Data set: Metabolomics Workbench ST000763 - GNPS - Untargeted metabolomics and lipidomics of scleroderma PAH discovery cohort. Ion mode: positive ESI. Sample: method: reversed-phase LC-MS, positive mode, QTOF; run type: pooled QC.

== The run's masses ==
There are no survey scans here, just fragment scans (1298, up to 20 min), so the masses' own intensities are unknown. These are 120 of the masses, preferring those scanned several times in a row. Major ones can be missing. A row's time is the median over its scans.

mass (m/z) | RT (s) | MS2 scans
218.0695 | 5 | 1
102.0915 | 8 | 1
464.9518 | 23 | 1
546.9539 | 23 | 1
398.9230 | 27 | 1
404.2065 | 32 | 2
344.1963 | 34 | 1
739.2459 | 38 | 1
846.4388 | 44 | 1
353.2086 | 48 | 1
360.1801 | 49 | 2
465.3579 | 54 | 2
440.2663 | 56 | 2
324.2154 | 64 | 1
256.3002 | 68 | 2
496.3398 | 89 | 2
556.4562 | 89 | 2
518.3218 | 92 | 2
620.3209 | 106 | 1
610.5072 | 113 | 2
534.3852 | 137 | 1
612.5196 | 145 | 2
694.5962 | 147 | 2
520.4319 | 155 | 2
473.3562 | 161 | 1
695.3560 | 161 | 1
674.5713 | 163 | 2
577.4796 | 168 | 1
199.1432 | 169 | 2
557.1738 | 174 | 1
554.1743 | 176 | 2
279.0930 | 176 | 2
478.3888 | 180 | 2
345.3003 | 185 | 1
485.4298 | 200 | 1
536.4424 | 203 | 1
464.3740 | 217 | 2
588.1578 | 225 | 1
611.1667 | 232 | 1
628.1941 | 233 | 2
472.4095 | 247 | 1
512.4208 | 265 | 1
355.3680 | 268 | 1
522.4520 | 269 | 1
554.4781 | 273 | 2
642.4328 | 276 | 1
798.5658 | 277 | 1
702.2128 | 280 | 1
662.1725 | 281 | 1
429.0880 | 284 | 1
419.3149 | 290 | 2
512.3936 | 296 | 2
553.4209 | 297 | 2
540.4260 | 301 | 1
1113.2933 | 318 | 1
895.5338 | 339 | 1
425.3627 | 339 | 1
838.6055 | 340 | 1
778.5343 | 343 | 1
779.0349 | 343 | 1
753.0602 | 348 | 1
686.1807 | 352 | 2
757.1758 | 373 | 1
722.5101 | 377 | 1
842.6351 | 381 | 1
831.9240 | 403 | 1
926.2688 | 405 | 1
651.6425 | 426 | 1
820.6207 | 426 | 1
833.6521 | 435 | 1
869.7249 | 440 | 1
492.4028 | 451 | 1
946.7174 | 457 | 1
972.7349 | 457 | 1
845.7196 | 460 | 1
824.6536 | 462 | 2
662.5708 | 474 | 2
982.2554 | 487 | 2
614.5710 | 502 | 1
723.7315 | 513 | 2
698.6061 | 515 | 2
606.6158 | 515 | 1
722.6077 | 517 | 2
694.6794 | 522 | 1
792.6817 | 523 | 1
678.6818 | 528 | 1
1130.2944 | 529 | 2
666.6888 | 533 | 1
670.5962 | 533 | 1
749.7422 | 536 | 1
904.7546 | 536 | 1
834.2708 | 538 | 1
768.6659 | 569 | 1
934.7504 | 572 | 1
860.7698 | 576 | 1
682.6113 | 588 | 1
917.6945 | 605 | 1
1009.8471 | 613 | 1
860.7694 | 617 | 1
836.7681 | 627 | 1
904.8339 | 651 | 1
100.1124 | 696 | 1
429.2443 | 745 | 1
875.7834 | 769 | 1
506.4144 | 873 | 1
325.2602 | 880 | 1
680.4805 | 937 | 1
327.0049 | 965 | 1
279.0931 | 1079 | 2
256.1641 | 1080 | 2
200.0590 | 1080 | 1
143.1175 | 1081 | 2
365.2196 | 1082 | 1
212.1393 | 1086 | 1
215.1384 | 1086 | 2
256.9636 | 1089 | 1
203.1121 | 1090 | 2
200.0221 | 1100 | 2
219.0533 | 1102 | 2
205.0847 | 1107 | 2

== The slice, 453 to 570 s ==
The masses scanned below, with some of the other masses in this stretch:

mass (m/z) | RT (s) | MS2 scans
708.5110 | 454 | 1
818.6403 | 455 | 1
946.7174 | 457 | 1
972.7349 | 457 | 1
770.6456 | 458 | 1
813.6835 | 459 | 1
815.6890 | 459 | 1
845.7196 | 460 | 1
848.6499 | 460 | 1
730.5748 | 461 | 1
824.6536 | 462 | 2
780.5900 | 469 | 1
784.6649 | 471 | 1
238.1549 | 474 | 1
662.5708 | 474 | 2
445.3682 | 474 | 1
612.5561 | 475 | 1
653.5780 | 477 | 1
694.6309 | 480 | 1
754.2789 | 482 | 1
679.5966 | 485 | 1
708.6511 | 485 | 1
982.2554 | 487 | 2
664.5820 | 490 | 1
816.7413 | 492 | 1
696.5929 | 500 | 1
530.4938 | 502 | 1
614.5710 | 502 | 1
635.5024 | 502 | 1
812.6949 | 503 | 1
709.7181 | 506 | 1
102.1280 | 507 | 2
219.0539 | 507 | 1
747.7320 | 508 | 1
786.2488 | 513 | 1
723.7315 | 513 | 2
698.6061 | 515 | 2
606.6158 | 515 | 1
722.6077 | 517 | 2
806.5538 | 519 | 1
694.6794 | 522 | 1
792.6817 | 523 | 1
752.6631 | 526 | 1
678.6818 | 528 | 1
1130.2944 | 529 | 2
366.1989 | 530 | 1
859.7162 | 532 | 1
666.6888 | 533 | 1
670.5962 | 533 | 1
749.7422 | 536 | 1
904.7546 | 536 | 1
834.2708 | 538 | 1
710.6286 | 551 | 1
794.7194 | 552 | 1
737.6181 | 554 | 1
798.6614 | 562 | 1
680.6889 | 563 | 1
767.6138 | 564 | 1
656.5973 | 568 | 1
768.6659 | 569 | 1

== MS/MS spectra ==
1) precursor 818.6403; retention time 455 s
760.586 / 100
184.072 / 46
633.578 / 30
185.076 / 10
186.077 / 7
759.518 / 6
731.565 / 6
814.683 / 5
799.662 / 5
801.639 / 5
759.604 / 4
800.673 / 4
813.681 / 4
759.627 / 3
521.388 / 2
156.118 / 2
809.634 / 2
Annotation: Ion formula C47H90NNaO6P+; adduct and structure open. Another ion of the same compound would help confirm this.

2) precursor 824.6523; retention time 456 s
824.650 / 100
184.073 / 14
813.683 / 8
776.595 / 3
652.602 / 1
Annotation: Ion C48H91NO7P+, likely [M+H]+ of C48H90NO7P; structure open.
Peak formulas, by exact mass:
  824.650 C48H91NO7P+ (precursor)
  776.595 C46H83NO6P+
  652.602 C44H78NO2+
  184.073 C5H15NO4P+

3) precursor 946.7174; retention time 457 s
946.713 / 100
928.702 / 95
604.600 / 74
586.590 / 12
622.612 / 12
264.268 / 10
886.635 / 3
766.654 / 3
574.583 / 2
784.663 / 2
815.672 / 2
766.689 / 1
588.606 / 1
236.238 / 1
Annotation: Tentative: Hex2Cer 18:1;O2/22:0 (C52H99NO13, [M+H]+).
Peak formulas, by exact mass:
  946.713 C52H100NO13+ (precursor)
  766.654 C46H88NO7+
  622.612 C40H80NO3+
  604.600 C40H78NO2+
  264.268 C18H34N+
  236.238 C16H30N+

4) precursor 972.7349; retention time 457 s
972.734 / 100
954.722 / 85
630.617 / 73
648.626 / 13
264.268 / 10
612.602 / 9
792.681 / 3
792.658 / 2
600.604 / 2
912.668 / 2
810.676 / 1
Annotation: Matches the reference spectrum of Hex2Cer 18:1;O2/24:1: C54H101NO13, ion [M+H]+. Double-bond positions are not determined.
Peak formulas, by exact mass:
  972.734 C54H102NO13+ (precursor)
  954.722 C54H100NO12+
  630.617 C42H80NO2+
  264.268 C18H34N+

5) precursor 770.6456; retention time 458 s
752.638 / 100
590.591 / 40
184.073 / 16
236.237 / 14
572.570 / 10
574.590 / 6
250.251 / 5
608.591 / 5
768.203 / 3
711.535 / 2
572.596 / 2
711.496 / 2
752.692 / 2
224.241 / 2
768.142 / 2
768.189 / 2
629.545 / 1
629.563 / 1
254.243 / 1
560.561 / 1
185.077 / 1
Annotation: Likely the lipid HexCer 39:1;O2 (C45H87NO8, [M+H]+).
Peak formulas, by exact mass:
  752.638 C45H86NO7+
  590.591 C39H76NO2+
  574.590 C39H76NO+
  236.237 C16H30N+

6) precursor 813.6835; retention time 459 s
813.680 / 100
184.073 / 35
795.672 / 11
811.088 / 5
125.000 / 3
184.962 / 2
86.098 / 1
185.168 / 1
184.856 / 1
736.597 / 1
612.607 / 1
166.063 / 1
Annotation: Lipid: SM 42:2;O2 (C47H93N2O6P, [M+H]+).
Peak formulas, by exact mass:
  813.680 C47H94N2O6P+ (precursor)
  795.672 C47H92N2O5P+
  184.073 C5H15NO4P+
  125.000 C2H6O4P+

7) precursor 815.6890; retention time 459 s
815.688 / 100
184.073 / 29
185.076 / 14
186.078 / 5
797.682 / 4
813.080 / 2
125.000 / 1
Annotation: Ion formula probably C47H94N2O6P+. The selected precursor is its M+2 isotope peak.

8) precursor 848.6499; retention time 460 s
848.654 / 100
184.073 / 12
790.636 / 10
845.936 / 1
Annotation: Ion C50H91NO7P+, likely [M+H]+ of C50H90NO7P; structure open.
Peak formulas, by exact mass:
  848.654 C50H91NO7P+ (precursor)
  184.073 C5H15NO4P+

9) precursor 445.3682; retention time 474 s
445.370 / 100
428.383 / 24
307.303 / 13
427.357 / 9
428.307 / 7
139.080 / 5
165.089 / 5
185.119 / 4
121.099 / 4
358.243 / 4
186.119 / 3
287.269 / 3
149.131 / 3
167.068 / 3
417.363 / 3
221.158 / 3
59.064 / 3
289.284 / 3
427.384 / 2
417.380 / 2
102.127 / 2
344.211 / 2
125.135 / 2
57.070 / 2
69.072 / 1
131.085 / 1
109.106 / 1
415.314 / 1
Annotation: Ion formula probably C29H49O3+. May be an in-source fragment.

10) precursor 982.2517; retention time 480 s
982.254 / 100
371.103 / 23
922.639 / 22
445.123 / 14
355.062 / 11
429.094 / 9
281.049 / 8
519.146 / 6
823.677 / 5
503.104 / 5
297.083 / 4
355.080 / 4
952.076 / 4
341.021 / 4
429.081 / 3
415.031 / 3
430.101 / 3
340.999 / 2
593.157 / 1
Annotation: Likely siloxane background ion. A better scan would help confirm this.

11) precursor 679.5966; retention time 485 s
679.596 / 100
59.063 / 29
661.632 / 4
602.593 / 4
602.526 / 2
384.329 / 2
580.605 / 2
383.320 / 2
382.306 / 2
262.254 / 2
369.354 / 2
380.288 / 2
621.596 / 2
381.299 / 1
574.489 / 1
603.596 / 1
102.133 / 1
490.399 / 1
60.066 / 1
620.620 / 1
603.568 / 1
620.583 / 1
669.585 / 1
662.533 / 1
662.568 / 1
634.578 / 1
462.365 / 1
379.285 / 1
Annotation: Ion formula probably C41H79N2O5+. Another ion of the same compound would help confirm this.

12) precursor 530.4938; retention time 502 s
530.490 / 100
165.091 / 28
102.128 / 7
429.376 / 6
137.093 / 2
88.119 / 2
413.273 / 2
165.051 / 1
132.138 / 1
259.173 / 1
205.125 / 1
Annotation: Formula candidates: C35H64NO2+ 0.55. If right, neutral C35H63NO2, [M+H]+. Under C35H64NO2+: peaks explained: 165.091 C10H13O2+, 132.138 C7H18NO+, 102.128 C6H16N+. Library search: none.

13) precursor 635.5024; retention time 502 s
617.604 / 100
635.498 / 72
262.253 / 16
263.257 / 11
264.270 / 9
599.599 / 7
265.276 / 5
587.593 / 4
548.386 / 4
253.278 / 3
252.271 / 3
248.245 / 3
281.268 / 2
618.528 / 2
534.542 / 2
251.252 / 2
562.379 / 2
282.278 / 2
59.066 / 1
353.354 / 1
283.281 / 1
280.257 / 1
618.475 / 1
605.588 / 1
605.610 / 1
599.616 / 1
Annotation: Ion formula probably C37H72KO5+. Another ion of the same compound would help confirm this.

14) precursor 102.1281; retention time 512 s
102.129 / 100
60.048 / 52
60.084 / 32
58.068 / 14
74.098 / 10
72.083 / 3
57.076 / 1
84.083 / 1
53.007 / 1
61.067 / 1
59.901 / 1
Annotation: Ion formula probably C6H16N+.

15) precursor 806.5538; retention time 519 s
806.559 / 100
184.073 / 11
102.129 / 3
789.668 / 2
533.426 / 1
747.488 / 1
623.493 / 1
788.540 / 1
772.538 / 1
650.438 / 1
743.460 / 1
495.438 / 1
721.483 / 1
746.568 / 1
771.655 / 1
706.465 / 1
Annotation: Ion formula probably C42H81NO11P+.
Peak formulas, by exact mass:
  806.559 C42H81NO11P+ (precursor)
  721.483 C41H70O8P+
  706.465 C36H69NO10P+
  650.438 C33H65NO9P+
  184.073 C5H15NO4P+
  102.129 C6H16N+

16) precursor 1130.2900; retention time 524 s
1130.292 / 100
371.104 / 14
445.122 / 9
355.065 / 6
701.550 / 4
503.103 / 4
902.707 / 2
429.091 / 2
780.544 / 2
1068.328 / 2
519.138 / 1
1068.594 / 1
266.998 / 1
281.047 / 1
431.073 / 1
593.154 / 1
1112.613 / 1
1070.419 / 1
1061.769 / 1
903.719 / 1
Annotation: Likely siloxane background ion.

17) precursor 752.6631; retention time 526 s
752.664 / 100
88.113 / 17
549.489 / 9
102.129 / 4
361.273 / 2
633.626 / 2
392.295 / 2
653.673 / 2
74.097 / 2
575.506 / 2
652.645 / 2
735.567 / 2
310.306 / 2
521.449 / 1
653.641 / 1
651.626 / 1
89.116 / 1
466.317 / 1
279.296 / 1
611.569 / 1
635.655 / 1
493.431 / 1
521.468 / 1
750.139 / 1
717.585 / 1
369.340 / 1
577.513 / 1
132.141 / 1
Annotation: Low-mass fragments fit 88.113 C5H14N+, 74.097 C4H12N+. No formula scored well. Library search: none.

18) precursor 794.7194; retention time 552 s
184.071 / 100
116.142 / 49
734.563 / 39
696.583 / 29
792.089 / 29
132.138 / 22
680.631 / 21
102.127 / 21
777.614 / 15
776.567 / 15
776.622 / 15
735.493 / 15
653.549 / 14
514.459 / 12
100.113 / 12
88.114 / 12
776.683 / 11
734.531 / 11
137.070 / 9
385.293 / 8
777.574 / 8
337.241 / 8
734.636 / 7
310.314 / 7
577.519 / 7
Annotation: Low-mass fragments fit 132.138 C7H18NO+, 102.127 C6H16N+. No formula scored well. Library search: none.

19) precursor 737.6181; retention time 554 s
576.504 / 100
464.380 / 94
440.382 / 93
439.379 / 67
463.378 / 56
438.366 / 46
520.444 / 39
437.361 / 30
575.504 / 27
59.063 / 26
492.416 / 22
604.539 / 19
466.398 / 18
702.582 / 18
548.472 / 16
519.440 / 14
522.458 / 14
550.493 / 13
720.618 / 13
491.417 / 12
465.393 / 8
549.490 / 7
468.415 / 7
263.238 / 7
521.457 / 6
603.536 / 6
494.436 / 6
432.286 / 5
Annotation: Ion formula C47H81N2O4+; adduct and structure open. Another ion of the same compound would help confirm this.

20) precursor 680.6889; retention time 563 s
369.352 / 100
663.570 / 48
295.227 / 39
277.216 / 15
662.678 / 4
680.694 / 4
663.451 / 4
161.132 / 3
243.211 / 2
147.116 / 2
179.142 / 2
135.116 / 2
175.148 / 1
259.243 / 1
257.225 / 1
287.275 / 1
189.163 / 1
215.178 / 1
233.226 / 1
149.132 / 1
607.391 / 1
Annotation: Ion formula C44H90NO3+; adduct and structure open.

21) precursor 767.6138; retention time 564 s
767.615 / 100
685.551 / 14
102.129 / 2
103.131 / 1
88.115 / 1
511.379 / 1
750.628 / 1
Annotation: Ion formula probably C47H84NaO6+.
Peak formulas, by exact mass:
  767.615 C47H84NaO6+ (precursor)
  511.379 C31H52NaO4+

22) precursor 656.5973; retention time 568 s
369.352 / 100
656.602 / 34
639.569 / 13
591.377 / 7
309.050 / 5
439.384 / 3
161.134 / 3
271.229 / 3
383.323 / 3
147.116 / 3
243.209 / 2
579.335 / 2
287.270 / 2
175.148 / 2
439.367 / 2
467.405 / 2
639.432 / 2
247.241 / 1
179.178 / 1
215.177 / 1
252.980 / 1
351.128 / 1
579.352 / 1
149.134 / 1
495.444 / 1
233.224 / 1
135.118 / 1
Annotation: Formula candidates: C43H78NO3+ 0.90. Under C43H78NO3+: fragment formulas: 639.569 C43H75O3+, 369.352 C27H45+. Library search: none.

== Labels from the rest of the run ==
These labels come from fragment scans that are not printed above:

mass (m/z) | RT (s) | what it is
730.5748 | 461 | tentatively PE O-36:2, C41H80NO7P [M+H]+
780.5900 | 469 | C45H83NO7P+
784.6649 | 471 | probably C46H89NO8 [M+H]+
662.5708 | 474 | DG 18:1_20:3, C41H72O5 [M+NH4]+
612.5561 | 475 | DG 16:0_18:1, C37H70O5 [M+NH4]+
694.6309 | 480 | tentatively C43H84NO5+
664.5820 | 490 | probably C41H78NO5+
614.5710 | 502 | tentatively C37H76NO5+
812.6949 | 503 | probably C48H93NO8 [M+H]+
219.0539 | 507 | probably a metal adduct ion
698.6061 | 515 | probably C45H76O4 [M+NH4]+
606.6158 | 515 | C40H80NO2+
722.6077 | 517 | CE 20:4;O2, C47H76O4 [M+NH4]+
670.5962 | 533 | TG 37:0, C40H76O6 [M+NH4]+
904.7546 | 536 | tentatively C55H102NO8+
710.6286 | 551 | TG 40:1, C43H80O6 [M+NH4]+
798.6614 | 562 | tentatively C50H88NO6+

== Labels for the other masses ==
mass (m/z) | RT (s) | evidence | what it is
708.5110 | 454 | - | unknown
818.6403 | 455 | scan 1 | probably C47H90NNaO6P+
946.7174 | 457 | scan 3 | tentatively Hex2Cer 18:1;O2/22:0 or an isomer, C52H99NO13 [M+H]+
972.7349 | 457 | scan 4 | putatively Hex2Cer 18:1;O2/24:1, C54H101NO13 [M+H]+
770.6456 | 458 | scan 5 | likely HexCer 39:1;O2, C45H87NO8 [M+H]+
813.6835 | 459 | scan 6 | SM 42:2;O2, C47H93N2O6P [M+H]+
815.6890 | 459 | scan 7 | perhaps an isotope peak of C47H94N2O6P+
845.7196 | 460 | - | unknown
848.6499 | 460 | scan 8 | probably C50H90NO7P [M+H]+
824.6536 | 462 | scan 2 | probably C48H90NO7P [M+H]+
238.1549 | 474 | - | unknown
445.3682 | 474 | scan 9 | tentatively C29H49O3+
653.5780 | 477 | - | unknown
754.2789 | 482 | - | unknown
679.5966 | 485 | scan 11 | tentatively C41H79N2O5+
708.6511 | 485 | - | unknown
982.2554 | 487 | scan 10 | probably a siloxane background ion
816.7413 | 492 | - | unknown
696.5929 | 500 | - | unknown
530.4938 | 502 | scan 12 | unknown
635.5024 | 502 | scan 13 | tentatively C37H72KO5+
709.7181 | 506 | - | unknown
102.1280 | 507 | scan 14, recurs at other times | tentatively C6H16N+ (perhaps background, or a peak's tail)
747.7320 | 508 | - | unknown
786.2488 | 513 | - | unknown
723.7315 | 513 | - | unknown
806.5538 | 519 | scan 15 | tentatively C42H81NO11P+
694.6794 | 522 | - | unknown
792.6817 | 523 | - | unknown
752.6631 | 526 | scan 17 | unknown
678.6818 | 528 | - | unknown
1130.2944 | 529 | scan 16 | probably a siloxane background ion
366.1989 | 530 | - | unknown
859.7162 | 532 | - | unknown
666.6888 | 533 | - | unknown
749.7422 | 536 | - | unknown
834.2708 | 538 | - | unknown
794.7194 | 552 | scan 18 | unknown
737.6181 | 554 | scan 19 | probably C47H81N2O4+
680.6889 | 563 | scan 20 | probably C44H90NO3+
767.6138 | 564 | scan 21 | tentatively C47H84NaO6+
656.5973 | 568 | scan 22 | unknown
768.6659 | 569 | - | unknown